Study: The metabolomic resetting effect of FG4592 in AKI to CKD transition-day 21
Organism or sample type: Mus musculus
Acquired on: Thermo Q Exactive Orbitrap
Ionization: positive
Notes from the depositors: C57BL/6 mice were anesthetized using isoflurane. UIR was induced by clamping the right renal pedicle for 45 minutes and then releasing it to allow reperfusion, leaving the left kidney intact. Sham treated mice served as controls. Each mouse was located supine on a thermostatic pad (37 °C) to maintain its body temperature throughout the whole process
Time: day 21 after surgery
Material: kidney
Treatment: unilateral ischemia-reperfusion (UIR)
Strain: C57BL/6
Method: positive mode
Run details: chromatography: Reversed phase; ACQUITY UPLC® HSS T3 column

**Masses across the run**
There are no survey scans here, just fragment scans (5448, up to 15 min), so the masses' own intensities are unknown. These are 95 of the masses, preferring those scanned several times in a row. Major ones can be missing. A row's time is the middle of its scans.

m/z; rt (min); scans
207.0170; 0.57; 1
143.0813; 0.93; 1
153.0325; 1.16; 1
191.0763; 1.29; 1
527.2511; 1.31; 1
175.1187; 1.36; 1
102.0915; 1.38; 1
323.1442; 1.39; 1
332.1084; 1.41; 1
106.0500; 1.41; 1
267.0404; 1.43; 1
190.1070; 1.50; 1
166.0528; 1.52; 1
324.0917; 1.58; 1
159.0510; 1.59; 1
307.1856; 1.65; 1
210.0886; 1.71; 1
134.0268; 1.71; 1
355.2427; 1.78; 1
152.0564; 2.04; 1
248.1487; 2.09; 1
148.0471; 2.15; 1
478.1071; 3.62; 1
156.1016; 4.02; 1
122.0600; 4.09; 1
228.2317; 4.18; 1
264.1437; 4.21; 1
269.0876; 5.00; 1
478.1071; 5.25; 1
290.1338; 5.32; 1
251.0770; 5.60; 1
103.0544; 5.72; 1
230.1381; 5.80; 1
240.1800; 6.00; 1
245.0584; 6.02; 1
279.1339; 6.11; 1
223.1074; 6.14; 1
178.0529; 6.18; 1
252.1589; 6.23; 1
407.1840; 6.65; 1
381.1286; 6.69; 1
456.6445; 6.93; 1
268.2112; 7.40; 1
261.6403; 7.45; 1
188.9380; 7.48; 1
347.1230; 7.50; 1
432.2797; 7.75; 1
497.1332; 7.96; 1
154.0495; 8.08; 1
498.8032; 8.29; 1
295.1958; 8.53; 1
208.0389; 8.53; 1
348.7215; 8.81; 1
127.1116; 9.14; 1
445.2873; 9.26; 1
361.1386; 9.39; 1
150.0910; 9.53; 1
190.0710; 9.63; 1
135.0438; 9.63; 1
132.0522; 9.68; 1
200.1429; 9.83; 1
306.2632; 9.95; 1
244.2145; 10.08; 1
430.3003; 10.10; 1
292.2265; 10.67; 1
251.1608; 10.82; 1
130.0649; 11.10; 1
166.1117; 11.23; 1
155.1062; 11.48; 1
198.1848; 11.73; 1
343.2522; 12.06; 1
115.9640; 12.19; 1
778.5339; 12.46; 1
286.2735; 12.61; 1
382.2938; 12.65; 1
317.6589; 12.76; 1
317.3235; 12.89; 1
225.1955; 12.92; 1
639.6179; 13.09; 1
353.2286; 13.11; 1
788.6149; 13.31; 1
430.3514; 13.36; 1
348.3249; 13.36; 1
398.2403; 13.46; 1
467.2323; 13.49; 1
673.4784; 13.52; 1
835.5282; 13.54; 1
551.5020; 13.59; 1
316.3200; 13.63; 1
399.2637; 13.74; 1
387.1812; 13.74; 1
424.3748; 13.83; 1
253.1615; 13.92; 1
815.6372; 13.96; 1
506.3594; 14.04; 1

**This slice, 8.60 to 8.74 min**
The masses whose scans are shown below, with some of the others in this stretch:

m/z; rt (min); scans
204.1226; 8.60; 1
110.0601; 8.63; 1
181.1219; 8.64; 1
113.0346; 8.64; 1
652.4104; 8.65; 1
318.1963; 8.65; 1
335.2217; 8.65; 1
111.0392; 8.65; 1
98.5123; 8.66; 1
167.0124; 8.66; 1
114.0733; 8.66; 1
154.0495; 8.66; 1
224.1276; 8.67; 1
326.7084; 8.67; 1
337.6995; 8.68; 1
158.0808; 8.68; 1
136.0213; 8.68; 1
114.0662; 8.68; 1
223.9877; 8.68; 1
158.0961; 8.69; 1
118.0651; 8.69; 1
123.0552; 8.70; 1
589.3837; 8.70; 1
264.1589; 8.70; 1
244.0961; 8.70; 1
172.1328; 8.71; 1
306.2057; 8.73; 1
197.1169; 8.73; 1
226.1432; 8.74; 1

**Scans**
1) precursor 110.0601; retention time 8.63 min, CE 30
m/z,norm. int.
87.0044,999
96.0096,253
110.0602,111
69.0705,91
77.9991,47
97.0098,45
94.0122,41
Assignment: Tentative composition C6H8NO+. Another ion of the same compound would help confirm this. Much of the strong signal is not assigned to this ion. The spectrum may be mixed.

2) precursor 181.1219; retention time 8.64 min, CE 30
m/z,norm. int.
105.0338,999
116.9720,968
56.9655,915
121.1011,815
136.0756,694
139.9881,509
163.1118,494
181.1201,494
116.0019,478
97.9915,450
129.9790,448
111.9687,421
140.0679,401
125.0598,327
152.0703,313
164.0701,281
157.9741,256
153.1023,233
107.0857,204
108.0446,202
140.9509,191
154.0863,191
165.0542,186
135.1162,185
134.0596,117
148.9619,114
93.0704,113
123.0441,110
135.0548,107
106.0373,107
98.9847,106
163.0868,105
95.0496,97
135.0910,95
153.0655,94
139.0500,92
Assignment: Tentative composition C11H17O2+. Much of the strong signal is not assigned to this ion. The spectrum may be mixed.

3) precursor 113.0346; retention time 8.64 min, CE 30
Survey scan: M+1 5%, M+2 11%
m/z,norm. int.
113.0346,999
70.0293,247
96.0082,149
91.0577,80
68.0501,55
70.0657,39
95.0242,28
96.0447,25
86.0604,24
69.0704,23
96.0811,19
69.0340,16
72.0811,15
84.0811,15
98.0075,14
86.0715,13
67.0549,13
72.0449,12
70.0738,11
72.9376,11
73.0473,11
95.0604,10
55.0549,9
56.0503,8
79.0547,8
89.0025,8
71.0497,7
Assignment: Tentatively Uracil, O=c1cc[nH]c(=O)[nH]1 (C4H4N2O2, [M+H]+). Estimated probability 0.56.
Structure candidates for C4H4N2O2 [M+H]+, most likely first: Uracil, O=c1cc[nH]c(=O)[nH]1 (0.56); something else (0.44)

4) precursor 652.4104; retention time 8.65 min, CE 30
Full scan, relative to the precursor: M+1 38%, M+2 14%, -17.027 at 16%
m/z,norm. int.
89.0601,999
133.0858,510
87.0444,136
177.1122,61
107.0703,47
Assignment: Formula C28H58O15, ion [M+NH4]+. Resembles HO-PEG14-OH (O(CCO)CCOCCOCCOCCOCCOCCOCCOCCOCCOCCOCCOCCOCCO) but not peak for peak; possibly an isomer.

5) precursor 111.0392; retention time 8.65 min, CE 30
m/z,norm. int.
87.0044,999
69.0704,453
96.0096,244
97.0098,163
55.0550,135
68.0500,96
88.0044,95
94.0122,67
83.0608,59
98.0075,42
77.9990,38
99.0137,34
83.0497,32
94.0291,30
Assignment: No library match. Formula: undetermined. The spectrum may be mixed.

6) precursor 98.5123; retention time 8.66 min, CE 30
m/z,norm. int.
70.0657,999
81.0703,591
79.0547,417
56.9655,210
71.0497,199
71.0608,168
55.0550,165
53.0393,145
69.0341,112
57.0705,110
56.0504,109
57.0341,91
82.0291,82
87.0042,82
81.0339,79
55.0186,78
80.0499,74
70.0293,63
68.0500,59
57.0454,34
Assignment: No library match. Formula: undetermined. The spectrum may be mixed.

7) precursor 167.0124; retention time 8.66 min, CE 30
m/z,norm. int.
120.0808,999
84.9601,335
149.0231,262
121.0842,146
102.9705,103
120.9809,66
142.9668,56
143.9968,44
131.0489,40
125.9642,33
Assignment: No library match. Formula: undetermined. The spectrum may be mixed.

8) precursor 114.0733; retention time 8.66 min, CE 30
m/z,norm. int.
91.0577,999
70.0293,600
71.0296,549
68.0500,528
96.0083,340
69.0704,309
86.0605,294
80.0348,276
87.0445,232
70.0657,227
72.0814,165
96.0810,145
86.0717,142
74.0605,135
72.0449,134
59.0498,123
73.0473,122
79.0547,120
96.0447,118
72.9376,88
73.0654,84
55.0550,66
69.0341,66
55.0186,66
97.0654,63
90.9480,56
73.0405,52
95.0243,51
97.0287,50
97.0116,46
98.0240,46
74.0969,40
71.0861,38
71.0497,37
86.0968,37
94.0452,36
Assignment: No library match. Formula: undetermined. The spectrum may be mixed.

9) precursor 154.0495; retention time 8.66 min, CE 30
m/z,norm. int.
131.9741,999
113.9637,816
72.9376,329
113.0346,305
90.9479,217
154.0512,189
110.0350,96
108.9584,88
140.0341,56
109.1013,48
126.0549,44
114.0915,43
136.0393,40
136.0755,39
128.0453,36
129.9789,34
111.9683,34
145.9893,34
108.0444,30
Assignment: Tentative composition C7H8NO3+. Much of the strong signal is not assigned to this ion. The spectrum may be mixed.

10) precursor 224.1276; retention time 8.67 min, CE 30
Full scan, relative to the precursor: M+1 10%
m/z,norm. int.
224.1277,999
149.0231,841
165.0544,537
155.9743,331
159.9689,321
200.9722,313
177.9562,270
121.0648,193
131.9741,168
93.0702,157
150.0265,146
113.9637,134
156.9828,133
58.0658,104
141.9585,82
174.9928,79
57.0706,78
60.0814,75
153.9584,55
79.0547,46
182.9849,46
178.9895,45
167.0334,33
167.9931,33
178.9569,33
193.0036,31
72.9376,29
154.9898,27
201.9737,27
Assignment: Tentative composition C12H18NO3+. Much of the strong signal is not assigned to this ion.

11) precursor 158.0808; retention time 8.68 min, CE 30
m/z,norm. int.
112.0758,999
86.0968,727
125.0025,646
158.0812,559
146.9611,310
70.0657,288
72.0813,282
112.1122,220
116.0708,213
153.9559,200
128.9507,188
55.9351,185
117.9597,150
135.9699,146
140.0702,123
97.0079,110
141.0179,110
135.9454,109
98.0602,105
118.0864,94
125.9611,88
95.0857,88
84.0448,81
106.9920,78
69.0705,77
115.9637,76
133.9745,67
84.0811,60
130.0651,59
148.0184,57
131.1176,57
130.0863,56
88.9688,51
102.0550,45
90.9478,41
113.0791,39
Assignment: C7H12NO3+; most likely C7H11NO3 as [M+H]+. No structure assigned. Estimated probability 0.76. The spectrum may be mixed.

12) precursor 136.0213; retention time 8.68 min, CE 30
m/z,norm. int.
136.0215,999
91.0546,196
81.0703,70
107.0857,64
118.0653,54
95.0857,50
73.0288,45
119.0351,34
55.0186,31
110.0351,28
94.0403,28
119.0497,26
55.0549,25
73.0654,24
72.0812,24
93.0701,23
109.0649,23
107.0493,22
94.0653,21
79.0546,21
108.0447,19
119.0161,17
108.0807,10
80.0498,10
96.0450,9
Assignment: Tentative composition C7H6NS+. This spectrum alone may not be enough to confirm it. The spectrum may be mixed.

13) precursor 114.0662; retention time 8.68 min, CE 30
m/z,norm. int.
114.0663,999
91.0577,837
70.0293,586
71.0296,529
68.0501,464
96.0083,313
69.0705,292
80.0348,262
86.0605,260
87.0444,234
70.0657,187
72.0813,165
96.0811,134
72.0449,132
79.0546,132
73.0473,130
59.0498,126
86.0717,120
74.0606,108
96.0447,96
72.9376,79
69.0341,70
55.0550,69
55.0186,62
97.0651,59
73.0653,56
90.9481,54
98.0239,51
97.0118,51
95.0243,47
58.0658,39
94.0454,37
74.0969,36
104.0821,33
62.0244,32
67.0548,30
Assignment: Tentative composition C4H8N3O+. This spectrum alone may not be enough to confirm it. The spectrum may be mixed.

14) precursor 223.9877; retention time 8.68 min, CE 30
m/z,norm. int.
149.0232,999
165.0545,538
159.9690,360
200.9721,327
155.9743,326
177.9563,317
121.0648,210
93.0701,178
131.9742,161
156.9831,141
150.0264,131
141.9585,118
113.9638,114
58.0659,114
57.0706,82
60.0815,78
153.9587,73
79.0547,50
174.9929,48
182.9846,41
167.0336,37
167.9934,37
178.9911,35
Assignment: Likely inorganic or metal-containing ion. Estimated probability 0.80. The spectrum may be mixed.

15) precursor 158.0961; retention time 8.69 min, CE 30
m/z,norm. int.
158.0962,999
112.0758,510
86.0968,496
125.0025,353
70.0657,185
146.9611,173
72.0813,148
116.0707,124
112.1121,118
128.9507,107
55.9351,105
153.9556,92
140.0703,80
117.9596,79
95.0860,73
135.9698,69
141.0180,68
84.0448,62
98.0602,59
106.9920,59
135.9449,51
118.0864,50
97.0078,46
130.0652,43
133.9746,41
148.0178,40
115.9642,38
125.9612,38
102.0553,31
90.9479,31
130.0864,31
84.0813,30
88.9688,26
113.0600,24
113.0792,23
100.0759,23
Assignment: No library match. Formula: undetermined. Low-mass fragments fit 130.0652 C9H8N+, 95.0860 C7H11+, 84.0813 C5H10N+, 70.0657 C4H8N+. The spectrum may be mixed.

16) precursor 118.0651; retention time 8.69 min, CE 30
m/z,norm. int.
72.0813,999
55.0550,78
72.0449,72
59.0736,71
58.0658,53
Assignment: Composition C8H8N+; not identified further. The spectrum may be mixed.

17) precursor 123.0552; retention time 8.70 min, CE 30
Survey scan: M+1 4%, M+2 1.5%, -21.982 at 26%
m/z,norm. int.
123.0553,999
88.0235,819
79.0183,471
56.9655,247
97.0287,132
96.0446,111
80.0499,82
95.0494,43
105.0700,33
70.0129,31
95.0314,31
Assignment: C6H7N2O+; most likely C6H6N2O as [M+H]+. No structure assigned.

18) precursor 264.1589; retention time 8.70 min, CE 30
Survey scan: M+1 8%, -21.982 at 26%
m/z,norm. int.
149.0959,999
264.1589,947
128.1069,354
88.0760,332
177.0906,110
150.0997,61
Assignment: Composition C15H22NO3+; not identified further. Estimated probability 1.00. Class: Organooxygen compounds.

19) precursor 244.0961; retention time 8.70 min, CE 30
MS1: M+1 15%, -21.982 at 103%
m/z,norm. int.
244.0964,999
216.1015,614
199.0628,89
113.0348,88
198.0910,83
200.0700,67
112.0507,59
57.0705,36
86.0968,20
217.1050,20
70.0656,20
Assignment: C14H14NO3+; most likely C14H13NO3 as [M+H]+. No structure assigned. Estimated probability 0.97.
Structure candidates for C14H13NO3 [M+H]+, most likely first: 9-(2-hydroxyethyl)carbazole-3,6-diol, OCCn1c2ccc(O)cc2c2cc(O)ccc21 (0.21); 9-(2-hydroxyethyl)carbazole-2,7-diol, OCCn1c2cc(O)ccc2c2ccc(O)cc21 (0.14); 9-(2-hydroxyethyl)carbazole-2,3-diol, OCCn1c2ccccc2c2cc(O)c(O)cc21 (0.11); 9-(2-hydroxyethyl)carbazole-3,4-diol, OCCn1c2ccccc2c2c(O)c(O)ccc21 (0.05); 9-(2-hydroxyethyl)carbazole-4,5-diol, OCCn1c2cccc(O)c2c2c(O)cccc21 (0.03); something else (0.46)

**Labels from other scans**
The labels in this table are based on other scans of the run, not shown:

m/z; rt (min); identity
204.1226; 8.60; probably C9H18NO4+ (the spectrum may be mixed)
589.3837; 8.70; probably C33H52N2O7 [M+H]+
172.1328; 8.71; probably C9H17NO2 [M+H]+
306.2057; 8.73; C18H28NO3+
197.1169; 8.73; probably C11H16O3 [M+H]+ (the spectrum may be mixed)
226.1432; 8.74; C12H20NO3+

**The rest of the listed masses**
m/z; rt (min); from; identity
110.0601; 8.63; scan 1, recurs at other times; tentatively C6H8NO+ (the spectrum may be mixed) (perhaps background, or a peak's tail)
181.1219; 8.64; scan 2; tentatively C11H17O2+ (the spectrum may be mixed)
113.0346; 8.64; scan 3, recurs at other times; tentatively Uracil, C4H4N2O2 [M+H]+ (perhaps background, or a peak's tail)
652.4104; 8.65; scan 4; tentatively HO-PEG14-OH or an isomer, C28H58O15 [M+NH4]+, usually a lab contaminant
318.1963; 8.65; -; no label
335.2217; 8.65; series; probably an ethoxylated polymer, one of a series 44.026 Da apart in neutral mass
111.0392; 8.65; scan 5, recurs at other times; no label (perhaps background, or a peak's tail)
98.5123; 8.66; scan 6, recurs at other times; no label (perhaps background, or a peak's tail)
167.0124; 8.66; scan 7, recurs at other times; no label (perhaps background, or a peak's tail)
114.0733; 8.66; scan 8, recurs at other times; no label (perhaps background, or a peak's tail)
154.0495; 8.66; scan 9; tentatively C7H8NO3+ (the spectrum may be mixed)
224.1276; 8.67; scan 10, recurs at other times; tentatively C12H18NO3+ (the spectrum may be mixed) (perhaps background, or a peak's tail)
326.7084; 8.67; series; probably an ethoxylated polymer, one of a series 44.026 Da apart in neutral mass
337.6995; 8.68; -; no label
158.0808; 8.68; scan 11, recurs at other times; probably C7H11NO3 [M+H]+ (the spectrum may be mixed) (perhaps background, or a peak's tail)
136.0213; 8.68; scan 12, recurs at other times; tentatively C7H6NS+ (the spectrum may be mixed) (perhaps background, or a peak's tail)
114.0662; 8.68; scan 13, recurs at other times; tentatively C4H8N3O+ (the spectrum may be mixed) (perhaps background, or a peak's tail)
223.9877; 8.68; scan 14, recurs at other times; probably an inorganic or metal-containing ion (perhaps background, or a peak's tail)
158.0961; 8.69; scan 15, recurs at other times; no label (perhaps background, or a peak's tail)
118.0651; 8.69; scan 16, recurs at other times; probably C8H8N+ (the spectrum may be mixed) (perhaps background, or a peak's tail)
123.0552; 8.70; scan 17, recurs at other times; probably C6H6N2O [M+H]+ (perhaps background, or a peak's tail)
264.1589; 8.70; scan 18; C15H22NO3+
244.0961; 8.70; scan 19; probably C14H13NO3 [M+H]+